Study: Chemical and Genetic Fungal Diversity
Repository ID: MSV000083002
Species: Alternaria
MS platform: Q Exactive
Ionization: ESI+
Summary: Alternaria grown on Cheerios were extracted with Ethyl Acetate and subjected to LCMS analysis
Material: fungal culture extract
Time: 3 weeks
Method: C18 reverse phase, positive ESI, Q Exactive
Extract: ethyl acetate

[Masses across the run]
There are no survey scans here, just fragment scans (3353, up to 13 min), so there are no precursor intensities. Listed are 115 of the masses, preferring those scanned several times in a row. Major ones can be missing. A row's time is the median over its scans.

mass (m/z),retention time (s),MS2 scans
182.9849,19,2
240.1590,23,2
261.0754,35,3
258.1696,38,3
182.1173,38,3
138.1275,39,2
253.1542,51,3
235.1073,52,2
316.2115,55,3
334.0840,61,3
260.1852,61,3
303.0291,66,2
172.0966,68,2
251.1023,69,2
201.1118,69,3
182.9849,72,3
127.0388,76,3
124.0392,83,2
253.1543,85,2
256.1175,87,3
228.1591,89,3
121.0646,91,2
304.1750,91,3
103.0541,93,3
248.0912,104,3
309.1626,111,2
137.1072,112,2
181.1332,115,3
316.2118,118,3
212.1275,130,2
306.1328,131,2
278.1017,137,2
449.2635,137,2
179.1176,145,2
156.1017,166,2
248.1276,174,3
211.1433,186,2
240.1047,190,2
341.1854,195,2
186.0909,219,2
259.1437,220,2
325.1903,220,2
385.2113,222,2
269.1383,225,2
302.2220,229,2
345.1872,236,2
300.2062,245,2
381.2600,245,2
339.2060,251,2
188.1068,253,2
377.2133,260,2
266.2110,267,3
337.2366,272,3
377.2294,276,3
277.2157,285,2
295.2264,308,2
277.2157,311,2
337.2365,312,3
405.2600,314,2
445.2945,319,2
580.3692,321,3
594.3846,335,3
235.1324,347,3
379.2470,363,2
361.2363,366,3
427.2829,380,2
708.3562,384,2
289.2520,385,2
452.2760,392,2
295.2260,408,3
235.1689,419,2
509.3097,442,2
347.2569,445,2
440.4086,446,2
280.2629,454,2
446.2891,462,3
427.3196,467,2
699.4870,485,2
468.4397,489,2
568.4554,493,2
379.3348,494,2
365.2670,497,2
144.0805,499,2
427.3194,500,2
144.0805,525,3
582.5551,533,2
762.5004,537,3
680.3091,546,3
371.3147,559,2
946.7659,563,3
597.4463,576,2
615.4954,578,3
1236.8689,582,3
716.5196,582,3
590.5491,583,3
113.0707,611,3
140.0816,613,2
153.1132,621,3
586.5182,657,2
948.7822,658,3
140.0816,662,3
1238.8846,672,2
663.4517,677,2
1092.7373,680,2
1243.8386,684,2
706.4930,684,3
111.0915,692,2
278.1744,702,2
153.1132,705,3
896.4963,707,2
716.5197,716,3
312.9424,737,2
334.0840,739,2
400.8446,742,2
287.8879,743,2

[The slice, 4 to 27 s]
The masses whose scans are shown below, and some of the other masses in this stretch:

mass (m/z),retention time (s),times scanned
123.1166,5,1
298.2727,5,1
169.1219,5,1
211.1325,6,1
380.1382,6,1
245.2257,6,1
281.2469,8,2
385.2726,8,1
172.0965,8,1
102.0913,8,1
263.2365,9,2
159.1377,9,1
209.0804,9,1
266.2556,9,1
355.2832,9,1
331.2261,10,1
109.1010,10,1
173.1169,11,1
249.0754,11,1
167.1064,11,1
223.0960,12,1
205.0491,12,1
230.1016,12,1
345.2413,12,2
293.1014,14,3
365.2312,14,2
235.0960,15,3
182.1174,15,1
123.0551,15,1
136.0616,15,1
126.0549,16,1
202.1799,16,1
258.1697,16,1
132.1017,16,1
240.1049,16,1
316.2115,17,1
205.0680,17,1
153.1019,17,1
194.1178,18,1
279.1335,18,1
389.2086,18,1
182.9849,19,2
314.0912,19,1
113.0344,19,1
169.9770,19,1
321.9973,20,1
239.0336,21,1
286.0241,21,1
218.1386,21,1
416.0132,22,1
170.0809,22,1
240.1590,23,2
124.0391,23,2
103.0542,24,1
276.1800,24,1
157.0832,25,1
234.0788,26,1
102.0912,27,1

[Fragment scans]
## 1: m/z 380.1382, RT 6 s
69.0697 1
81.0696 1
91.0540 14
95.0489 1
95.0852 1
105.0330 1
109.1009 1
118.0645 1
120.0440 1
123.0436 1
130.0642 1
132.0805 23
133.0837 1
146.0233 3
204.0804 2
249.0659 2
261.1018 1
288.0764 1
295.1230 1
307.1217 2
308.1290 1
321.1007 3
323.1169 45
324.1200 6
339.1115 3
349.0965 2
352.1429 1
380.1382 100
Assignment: Formula C24H17N3O2, ion [M+H]+. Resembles Benzomalvin B (c1cccc(C=C2c3nc4ccccc4c(=O)n3-c3ccccc3C(=O)N2C)c1) but not peak for peak; possibly an isomer.
Peak formulas, by exact mass:
91.0540 C7H7+
118.0645 C8H8N+
120.0440 C7H6NO+
130.0642 C9H8N+
132.0805 C9H10N+
204.0804 C15H10N+
249.0659 C15H9N2O2+
261.1018 C17H13N2O+
288.0764 C17H10N3O2+
295.1230 C21H15N2+
307.1217 C22H15N2+
321.1007 C22H13N2O+
323.1169 C22H15N2O+
339.1115 C22H15N2O2+
349.0965 C23H13N2O2+
380.1382 C24H18N3O2+ (precursor)

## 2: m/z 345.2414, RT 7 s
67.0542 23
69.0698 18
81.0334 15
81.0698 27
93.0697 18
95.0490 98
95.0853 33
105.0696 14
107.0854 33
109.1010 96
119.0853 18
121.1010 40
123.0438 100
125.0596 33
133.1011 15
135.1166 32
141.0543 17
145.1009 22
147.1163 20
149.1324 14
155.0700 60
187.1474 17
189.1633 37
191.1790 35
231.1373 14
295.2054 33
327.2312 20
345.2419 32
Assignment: The ion is C22H33O3+. (p = 1.00). Likely class: Prenol lipids.
Peak formulas, by exact mass:
67.0542 C5H7+
69.0698 C5H9+
81.0334 C5H5O+
81.0698 C6H9+
93.0697 C7H9+
95.0490 C6H7O+
95.0853 C7H11+
105.0696 C8H9+
107.0854 C8H11+
109.1010 C8H13+
119.0853 C9H11+
121.1010 C9H13+
123.0438 C7H7O2+
125.0596 C7H9O2+
133.1011 C10H13+
135.1166 C10H15+
141.0543 C7H9O3+
145.1009 C11H13+
147.1163 C11H15+
149.1324 C11H17+
155.0700 C8H11O3+
187.1474 C14H19+
189.1633 C14H21+
191.1790 C14H23+
231.1373 C15H19O2+
295.2054 C21H27O+
327.2312 C22H31O2+
345.2419 C22H33O3+ (precursor)

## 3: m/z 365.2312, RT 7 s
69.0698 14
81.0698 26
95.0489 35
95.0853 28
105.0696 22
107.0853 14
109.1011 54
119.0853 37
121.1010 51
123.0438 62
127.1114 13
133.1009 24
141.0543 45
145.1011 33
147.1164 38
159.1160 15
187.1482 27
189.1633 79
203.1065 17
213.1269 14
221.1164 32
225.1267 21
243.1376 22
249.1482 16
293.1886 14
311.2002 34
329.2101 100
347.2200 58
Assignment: The ion is C21H33O5+. (p = 1.00).
Peak formulas, by exact mass:
69.0698 C5H9+
81.0698 C6H9+
95.0489 C6H7O+
95.0853 C7H11+
105.0696 C8H9+
107.0853 C8H11+
109.1011 C8H13+
119.0853 C9H11+
121.1010 C9H13+
123.0438 C7H7O2+
127.1114 C8H15O+
133.1009 C10H13+
141.0543 C7H9O3+
145.1011 C11H13+
147.1164 C11H15+
159.1160 C12H15+
187.1482 C14H19+
189.1633 C14H21+
203.1065 C13H15O2+
221.1164 C13H17O3+
249.1482 C15H21O3+
293.1886 C21H25O+
311.2002 C21H27O2+
329.2101 C21H29O3+
347.2200 C21H31O4+

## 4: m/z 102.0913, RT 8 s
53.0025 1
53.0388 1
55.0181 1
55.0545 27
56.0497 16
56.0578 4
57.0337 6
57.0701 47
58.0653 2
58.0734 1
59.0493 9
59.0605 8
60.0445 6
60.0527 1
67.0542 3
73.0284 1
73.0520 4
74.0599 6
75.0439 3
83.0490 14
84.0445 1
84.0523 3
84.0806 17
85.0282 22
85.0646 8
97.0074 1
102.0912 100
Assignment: The ion is C5H12NO+. (p = 1.00).
Peak formulas, by exact mass:
55.0545 C4H7+
56.0497 C3H6N+
57.0337 C3H5O+
57.0701 C4H9+
59.0493 C3H7O+
60.0445 C2H6NO+
67.0542 C5H7+
74.0599 C3H8NO+
84.0806 C5H10N+
85.0646 C5H9O+
102.0912 C5H12NO+ (precursor)

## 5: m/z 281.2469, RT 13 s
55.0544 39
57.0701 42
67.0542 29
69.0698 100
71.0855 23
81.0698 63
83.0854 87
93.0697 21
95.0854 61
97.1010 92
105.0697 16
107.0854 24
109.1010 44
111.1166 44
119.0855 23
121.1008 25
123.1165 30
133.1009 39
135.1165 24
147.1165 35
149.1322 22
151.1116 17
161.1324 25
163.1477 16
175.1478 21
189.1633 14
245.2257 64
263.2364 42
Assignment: The ion is C18H33O2+. (p = 1.00). Likely class: Fatty Acyls.
Peak formulas, by exact mass:
55.0544 C4H7+
57.0701 C4H9+
67.0542 C5H7+
69.0698 C5H9+
71.0855 C5H11+
81.0698 C6H9+
83.0854 C6H11+
93.0697 C7H9+
95.0854 C7H11+
97.1010 C7H13+
105.0697 C8H9+
107.0854 C8H11+
109.1010 C8H13+
111.1166 C8H15+
119.0855 C9H11+
121.1008 C9H13+
123.1165 C9H15+
133.1009 C10H13+
135.1165 C10H15+
147.1165 C11H15+
149.1322 C11H17+
151.1116 C10H15O+
163.1477 C12H19+
245.2257 C18H29+
263.2364 C18H31O+

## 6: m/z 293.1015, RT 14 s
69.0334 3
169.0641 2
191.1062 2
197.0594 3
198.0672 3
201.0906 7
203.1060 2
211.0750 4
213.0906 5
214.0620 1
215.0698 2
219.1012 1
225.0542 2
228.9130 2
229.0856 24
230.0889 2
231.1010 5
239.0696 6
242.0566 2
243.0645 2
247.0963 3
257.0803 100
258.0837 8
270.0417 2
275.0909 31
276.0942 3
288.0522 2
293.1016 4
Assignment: C15H16O6, seen as [M+H]+. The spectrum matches Altenuene, COc1cc(O)c2c(c1)C1=CC(O)C(O)CC1(C)OC2=O (MSI level 2).
Peak formulas, by exact mass:
69.0334 C4H5O+
169.0641 C12H9O+
191.1062 C12H15O2+
197.0594 C13H9O2+
201.0906 C13H13O2+
203.1060 C13H15O2+
211.0750 C14H11O2+
213.0906 C14H13O2+
215.0698 C13H11O3+
225.0542 C14H9O3+
229.0856 C14H13O3+
231.1010 C14H15O3+
239.0696 C15H11O3+
257.0803 C15H13O4+
275.0909 C15H15O5+
293.1016 C15H17O6+ (precursor)

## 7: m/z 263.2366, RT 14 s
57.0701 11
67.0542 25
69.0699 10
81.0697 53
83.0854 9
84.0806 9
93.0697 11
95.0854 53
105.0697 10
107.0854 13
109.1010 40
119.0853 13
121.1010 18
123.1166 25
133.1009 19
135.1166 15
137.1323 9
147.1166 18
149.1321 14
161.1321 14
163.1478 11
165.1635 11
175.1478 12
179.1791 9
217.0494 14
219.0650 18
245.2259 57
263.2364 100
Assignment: Precursor ion composition C18H31O+; no structure assigned.
Peak formulas, by exact mass:
57.0701 C4H9+
67.0542 C5H7+
69.0699 C5H9+
81.0697 C6H9+
83.0854 C6H11+
93.0697 C7H9+
95.0854 C7H11+
105.0697 C8H9+
107.0854 C8H11+
109.1010 C8H13+
119.0853 C9H11+
121.1010 C9H13+
123.1166 C9H15+
133.1009 C10H13+
135.1166 C10H15+
137.1323 C10H17+
147.1166 C11H15+
149.1321 C11H17+
161.1321 C12H17+
163.1478 C12H19+
165.1635 C12H21+
175.1478 C13H19+
179.1791 C13H23+
245.2259 C18H29+
263.2364 C18H31O+ (precursor)

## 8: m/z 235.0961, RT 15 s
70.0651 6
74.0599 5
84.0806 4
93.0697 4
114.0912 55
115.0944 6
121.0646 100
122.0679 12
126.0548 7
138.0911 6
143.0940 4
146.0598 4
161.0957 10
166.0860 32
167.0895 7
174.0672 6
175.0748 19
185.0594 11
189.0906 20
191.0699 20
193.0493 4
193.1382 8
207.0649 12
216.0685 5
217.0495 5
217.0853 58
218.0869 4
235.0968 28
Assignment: The ion is C13H15O4+. (p = 0.98).
Peak formulas, by exact mass:
93.0697 C7H9+
121.0646 C8H9O+
161.0957 C11H13O+
175.0748 C11H11O2+
185.0594 C12H9O2+
189.0906 C12H13O2+
191.0699 C11H11O3+
193.0493 C10H9O4+
207.0649 C11H11O4+
217.0853 C13H13O3+
235.0968 C13H15O4+ (precursor)

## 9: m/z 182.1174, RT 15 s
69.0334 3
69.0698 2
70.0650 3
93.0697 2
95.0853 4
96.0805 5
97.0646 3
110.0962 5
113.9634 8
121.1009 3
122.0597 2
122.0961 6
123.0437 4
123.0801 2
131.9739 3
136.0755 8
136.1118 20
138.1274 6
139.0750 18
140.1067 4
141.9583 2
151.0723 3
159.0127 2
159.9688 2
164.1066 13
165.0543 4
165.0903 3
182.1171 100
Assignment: The ion is C10H16NO2+. (p = 0.98).
Peak formulas, by exact mass:
69.0334 C4H5O+
69.0698 C5H9+
70.0650 C4H8N+
93.0697 C7H9+
95.0853 C7H11+
96.0805 C6H10N+
97.0646 C6H9O+
110.0962 C7H12N+
121.1009 C9H13+
122.0597 C7H8NO+
122.0961 C8H12N+
123.0437 C7H7O2+
123.0801 C8H11O+
136.0755 C8H10NO+
136.1118 C9H14N+
138.1274 C9H16N+
139.0750 C8H11O2+
140.1067 C8H14NO+
164.1066 C10H14NO+
165.0903 C10H13O2+
182.1171 C10H16NO2+ (precursor)

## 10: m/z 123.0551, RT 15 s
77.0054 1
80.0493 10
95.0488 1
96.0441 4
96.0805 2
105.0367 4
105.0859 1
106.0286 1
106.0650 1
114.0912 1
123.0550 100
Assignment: Nicotinamide, NC(=O)c1cccnc1; C6H6N2O, [M+H]+. No standard was run. (p = 0.93). Likely class: Pyridines and derivatives.
Peak formulas, by exact mass:
80.0493 C5H6N+
96.0441 C5H6NO+
106.0286 C6H4NO+
123.0550 C6H7N2O+ (precursor)
Chance of each structure for C6H6N2O [M+H]+:
Nicotinamide, NC(=O)c1cccnc1: 93%
none of these: 7%

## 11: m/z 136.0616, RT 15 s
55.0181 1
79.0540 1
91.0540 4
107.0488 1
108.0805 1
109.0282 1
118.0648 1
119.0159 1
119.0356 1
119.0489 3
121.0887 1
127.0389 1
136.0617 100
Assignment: The ion is C5H6N5+.

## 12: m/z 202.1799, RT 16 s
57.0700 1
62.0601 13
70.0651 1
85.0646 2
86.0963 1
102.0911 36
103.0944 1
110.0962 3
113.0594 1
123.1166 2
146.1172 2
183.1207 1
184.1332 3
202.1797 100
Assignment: [M+H]+ of C11H23NO2, probably 4-Hydroxy-1-(2-hydroxyethyl)-2,2,6,6-tetramethylpiperidine, CC1(C)CC(O)CC(C)(C)N1CCO. (p = 0.78). Likely class: Piperidines.
Peak formulas, by exact mass:
62.0601 C2H8NO+
85.0646 C5H9O+
102.0911 C5H12NO+
110.0962 C7H12N+
123.1166 C9H15+
146.1172 C7H16NO2+
202.1797 C11H24NO2+ (precursor)
Chance of each structure for C11H23NO2 [M+H]+:
4-Hydroxy-1-(2-hydroxyethyl)-2,2,6,6-tetramethylpiperidine, CC1(C)CC(O)CC(C)(C)N1CCO: 78%
1-(2-hydroxyethyl)-2,2,5,6-tetramethylpiperidin-4-ol, CC1C(O)CC(C)(C)N(CCO)C1C: 4%
1-(2-hydroxyethyl)-2,2,5,5-tetramethylpiperidin-4-ol, CC1(C)CN(CCO)C(C)(C)CC1O: 4%
none of these: 14%

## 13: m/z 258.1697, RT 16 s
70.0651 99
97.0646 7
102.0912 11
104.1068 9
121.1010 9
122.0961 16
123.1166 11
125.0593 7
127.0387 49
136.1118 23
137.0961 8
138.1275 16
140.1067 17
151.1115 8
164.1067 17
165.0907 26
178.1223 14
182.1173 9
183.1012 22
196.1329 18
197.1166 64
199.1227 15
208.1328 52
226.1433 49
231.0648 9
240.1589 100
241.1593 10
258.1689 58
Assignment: The ion is C13H24NO4+. (p = 0.95).
Peak formulas, by exact mass:
70.0651 C4H8N+
97.0646 C6H9O+
102.0912 C5H12NO+
104.1068 C5H14NO+
121.1010 C9H13+
122.0961 C8H12N+
123.1166 C9H15+
125.0593 C7H9O2+
127.0387 C6H7O3+
136.1118 C9H14N+
137.0961 C9H13O+
138.1275 C9H16N+
140.1067 C8H14NO+
151.1115 C10H15O+
164.1067 C10H14NO+
165.0907 C10H13O2+
178.1223 C11H16NO+
182.1173 C10H16NO2+
183.1012 C10H15O3+
196.1329 C11H18NO2+
197.1166 C11H17O3+
208.1328 C12H18NO2+
226.1433 C12H20NO3+
240.1589 C13H22NO3+
258.1689 C13H24NO4+ (precursor)

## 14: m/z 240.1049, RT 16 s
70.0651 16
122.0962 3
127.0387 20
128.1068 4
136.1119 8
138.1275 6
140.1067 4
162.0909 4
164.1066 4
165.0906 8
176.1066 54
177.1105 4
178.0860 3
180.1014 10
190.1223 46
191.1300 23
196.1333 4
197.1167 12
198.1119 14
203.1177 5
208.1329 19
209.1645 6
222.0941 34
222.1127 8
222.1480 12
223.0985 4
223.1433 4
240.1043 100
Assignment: Ion formula probably C12H18NO2S+. (p = 0.52).
Peak formulas, by exact mass:
70.0651 C4H8N+
122.0962 C8H12N+
128.1068 C7H14NO+
136.1119 C9H14N+
138.1275 C9H16N+
140.1067 C8H14NO+
162.0909 C10H12NO+
164.1066 C10H14NO+
165.0906 C10H13O2+
176.1066 C11H14NO+
178.0860 C10H12NO2+
180.1014 C10H14NO2+
190.1223 C12H16NO+
191.1300 C12H17NO+•
196.1333 C11H18NO2+
208.1329 C12H18NO2+
222.0941 C12H16NOS+
240.1043 C12H18NO2S+ (precursor)

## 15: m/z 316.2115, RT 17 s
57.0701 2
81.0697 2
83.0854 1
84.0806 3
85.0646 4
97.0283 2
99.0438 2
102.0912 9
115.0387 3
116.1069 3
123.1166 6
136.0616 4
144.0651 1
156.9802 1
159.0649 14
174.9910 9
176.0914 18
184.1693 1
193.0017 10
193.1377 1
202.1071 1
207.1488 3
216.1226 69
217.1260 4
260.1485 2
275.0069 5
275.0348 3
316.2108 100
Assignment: Tentatively COC(=O)CCC(=O)OCCN1C(C)(C)CC(O)CC1(C)C (C16H29NO5, [M+H]+). (p = 0.63).
Peak formulas, by exact mass:
84.0806 C5H10N+
85.0646 C5H9O+
102.0912 C5H12NO+
115.0387 C5H7O3+
116.1069 C6H14NO+
123.1166 C9H15+
159.0649 C7H11O4+
176.0914 C7H14NO4+
216.1226 C10H18NO4+
316.2108 C16H30NO5+ (precursor)
Chance of each structure for C16H29NO5 [M+H]+:
COC(=O)CCC(=O)OCCN1C(C)(C)CC(O)CC1(C)C: 63%
C=C(CC(=O)OC)OOCCN1C(C)(C)CC(O)CC1(C)C: 6%
COC(=O)CCC(=O)OCCN1C(C)(C)CCC(O)C1(C)C: 3%
none of these: 28%

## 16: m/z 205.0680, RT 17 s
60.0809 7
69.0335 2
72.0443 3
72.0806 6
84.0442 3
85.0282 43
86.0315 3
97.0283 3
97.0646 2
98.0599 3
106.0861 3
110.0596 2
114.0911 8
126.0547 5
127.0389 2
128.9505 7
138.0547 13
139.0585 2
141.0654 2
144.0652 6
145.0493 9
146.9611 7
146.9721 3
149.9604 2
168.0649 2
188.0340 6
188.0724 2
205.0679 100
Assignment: [M+Na]+ of C6H14O6; probably Mannitol, OCC(O)C(O)C(O)C(O)CO or a near isomer.

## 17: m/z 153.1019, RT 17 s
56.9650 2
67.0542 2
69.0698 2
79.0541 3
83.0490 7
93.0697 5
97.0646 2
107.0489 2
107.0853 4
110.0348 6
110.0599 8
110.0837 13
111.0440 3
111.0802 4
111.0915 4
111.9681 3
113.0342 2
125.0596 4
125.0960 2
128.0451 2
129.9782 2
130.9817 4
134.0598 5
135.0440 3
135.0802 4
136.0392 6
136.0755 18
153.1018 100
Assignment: Ion C8H13N2O+, likely [M+H]+ of C8H12N2O; structure open. (p = 0.78).
Peak formulas, by exact mass:
67.0542 C5H7+
69.0698 C5H9+
79.0541 C6H7+
83.0490 C5H7O+
93.0697 C7H9+
97.0646 C6H9O+
107.0489 C7H7O+
110.0599 C6H8NO+
111.0802 C7H11O+
111.0915 C6H11N2+
136.0755 C8H10NO+
153.1018 C8H13N2O+ (precursor)

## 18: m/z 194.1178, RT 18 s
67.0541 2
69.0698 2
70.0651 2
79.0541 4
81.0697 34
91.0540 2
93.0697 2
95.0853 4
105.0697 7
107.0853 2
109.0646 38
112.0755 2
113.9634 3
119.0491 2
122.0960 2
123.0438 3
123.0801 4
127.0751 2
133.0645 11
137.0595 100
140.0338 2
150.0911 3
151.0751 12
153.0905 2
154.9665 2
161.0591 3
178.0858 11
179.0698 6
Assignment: Ion formula probably C11H16NO2+. (p = 0.78).
Peak formulas, by exact mass:
81.0697 C6H9+
95.0853 C7H11+
105.0697 C8H9+
109.0646 C7H9O+
133.0645 C9H9O+
137.0595 C8H9O2+
151.0751 C9H11O2+
178.0858 C10H12NO2+

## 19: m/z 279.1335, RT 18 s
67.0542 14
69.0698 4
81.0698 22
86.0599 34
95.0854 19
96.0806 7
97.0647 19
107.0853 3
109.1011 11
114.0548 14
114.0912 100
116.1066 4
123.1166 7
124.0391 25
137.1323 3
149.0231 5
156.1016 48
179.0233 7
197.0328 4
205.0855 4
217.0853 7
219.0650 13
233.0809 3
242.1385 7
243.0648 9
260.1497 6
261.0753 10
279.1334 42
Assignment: Fragments with one fitting formula: 156.1016 C8H14NO2+, 124.0391 C6H6NO2+, 123.1166 C9H15+, 114.0912 C6H12NO+, 114.0548 C5H8NO2+, 109.1011 C8H13+, 97.0647 C6H9O+, 96.0806 C6H10N+, 95.0854 C7H11+, 86.0599 C4H8NO+, 81.0698 C6H9+, 67.0542 C5H7+. Formula candidates: C14H19N2O4+ 0.49.

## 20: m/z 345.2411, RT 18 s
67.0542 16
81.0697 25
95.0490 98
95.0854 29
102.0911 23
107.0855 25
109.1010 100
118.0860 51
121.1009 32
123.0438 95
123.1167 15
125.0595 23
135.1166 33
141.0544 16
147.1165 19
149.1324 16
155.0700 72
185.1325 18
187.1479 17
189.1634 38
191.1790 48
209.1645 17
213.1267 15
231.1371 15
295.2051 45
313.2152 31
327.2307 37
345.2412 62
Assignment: The ion is C22H33O3+. (p = 1.00).
Peak formulas, by exact mass:
67.0542 C5H7+
81.0697 C6H9+
95.0490 C6H7O+
95.0854 C7H11+
107.0855 C8H11+
109.1010 C8H13+
121.1009 C9H13+
123.0438 C7H7O2+
123.1167 C9H15+
125.0595 C7H9O2+
135.1166 C10H15+
141.0544 C7H9O3+
147.1165 C11H15+
149.1324 C11H17+
155.0700 C8H11O3+
185.1325 C14H17+
187.1479 C14H19+
189.1634 C14H21+
191.1790 C14H23+
213.1267 C15H17O+
231.1371 C15H19O2+
295.2051 C21H27O+
313.2152 C21H29O2+
327.2307 C22H31O2+
345.2412 C22H33O3+ (precursor)
Chance of each structure for C22H32O3 [M+H]+:
Tricycloalternarene 5b, COC1CCC2=C(CC3C(C(C)=CCC=C(C)C)CCC3(C)O2)C1=O: 9%
Tricycloalternarene 5a, COC1CCC(=O)C2=C1OC1(C)CCC(C(C)=CCC=C(C)C)C1C2: 6%
none of these: 85%

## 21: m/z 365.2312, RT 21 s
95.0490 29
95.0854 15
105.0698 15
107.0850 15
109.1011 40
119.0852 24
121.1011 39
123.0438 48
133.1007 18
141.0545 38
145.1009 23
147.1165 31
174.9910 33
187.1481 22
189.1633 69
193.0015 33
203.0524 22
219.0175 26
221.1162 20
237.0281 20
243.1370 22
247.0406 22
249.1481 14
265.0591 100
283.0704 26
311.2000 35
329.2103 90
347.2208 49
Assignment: Ion C21H33O5+, likely [M+H]+ of C21H32O5; structure open. (p = 0.90).
Peak formulas, by exact mass:
95.0490 C6H7O+
95.0854 C7H11+
105.0698 C8H9+
107.0850 C8H11+
109.1011 C8H13+
119.0852 C9H11+
121.1011 C9H13+
123.0438 C7H7O2+
133.1007 C10H13+
141.0545 C7H9O3+
145.1009 C11H13+
147.1165 C11H15+
187.1481 C14H19+
189.1633 C14H21+
221.1162 C13H17O3+
249.1481 C15H21O3+
311.2000 C21H27O2+
329.2103 C21H29O3+
347.2208 C21H31O4+

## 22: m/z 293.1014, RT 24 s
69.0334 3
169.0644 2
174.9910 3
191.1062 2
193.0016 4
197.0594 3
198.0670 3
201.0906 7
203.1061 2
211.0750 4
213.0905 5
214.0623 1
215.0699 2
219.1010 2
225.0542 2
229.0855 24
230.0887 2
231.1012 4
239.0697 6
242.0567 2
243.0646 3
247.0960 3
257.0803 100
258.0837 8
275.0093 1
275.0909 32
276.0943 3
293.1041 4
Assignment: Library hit: Altenuene; C15H16O6; [M+H]+; COc1cc(O)c2c(c1)C1=CC(O)C(O)CC1(C)OC2=O. No standard was run, so an isomer is possible.
Peak formulas, by exact mass:
69.0334 C4H5O+
169.0644 C12H9O+
191.1062 C12H15O2+
197.0594 C13H9O2+
201.0906 C13H13O2+
203.1061 C13H15O2+
211.0750 C14H11O2+
213.0905 C14H13O2+
215.0699 C13H11O3+
225.0542 C14H9O3+
229.0855 C14H13O3+
231.1012 C14H15O3+
239.0697 C15H11O3+
257.0803 C15H13O4+
275.0909 C15H15O5+
293.1041 C15H17O6+ (precursor)

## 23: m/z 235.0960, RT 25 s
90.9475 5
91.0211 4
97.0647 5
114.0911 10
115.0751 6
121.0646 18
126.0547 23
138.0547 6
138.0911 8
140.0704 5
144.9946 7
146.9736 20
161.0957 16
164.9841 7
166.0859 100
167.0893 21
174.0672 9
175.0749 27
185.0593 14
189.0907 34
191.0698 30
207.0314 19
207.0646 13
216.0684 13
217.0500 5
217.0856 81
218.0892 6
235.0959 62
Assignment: The ion is C13H15O4+. (p = 0.94).
Peak formulas, by exact mass:
97.0647 C6H9O+
115.0751 C6H11O2+
121.0646 C8H9O+
161.0957 C11H13O+
175.0749 C11H11O2+
185.0593 C12H9O2+
189.0907 C12H13O2+
191.0698 C11H11O3+
207.0646 C11H11O4+
217.0856 C13H13O3+
235.0959 C13H15O4+ (precursor)

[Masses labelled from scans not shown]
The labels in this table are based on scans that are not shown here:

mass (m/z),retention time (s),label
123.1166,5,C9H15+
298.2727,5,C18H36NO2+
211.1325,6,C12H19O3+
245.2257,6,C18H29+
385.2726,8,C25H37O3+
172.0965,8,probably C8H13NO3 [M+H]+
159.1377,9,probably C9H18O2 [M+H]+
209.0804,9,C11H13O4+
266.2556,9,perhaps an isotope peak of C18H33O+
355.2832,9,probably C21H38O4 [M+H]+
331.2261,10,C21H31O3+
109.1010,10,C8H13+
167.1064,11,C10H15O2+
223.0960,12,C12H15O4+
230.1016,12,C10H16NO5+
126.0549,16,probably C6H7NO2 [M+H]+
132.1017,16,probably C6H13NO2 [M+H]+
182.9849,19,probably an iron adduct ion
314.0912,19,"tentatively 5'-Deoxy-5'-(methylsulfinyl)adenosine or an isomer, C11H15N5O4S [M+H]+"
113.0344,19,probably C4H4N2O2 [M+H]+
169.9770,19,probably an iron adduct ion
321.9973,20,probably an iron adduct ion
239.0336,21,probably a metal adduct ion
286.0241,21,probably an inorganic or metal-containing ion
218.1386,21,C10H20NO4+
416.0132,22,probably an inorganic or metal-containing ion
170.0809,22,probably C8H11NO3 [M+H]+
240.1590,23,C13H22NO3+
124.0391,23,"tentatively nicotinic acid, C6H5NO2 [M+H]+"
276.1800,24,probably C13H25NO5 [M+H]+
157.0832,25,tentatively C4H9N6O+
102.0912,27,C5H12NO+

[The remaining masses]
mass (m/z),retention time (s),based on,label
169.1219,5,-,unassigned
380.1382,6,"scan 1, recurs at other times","tentatively Benzomalvin B or an isomer, C24H17N3O2 [M+H]+ (perhaps background, or a peak's tail)"
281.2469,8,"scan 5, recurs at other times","C18H33O2+ (perhaps background, or a peak's tail)"
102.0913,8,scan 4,C5H12NO+
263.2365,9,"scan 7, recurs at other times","C18H31O+ (perhaps background, or a peak's tail)"
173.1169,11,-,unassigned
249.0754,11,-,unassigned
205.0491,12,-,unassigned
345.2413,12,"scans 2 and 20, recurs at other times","C22H33O3+ (perhaps background, or a peak's tail)"
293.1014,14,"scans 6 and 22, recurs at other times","putatively Altenuene, C15H16O6 [M+H]+ (perhaps background, or a peak's tail)"
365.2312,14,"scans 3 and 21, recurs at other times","probably C21H32O5 [M+H]+ (perhaps background, or a peak's tail)"
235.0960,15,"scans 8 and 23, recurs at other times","C13H15O4+ (perhaps background, or a peak's tail)"
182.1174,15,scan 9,C10H16NO2+
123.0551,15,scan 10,"Nicotinamide, C6H6N2O [M+H]+"
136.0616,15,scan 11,probably C5H6N5+
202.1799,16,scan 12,"likely 4-Hydroxy-1-(2-hydroxyethyl)-2,2,6,6-tetramethylpiperidine, C11H23NO2 [M+H]+, usually a lab contaminant"
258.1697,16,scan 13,C13H24NO4+
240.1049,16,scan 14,tentatively C12H18NO2S+
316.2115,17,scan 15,"tentatively COC(=O)CCC(=O)OCCN1C(C)(C)CC(O)CC1(C)C, C16H29NO5 [M+H]+, usually a lab contaminant"
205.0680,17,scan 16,"likely Mannitol or an isomer, C6H14O6 [M+Na]+"
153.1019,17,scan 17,probably C8H12N2O [M+H]+
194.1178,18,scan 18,tentatively C11H16NO2+
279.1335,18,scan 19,unassigned
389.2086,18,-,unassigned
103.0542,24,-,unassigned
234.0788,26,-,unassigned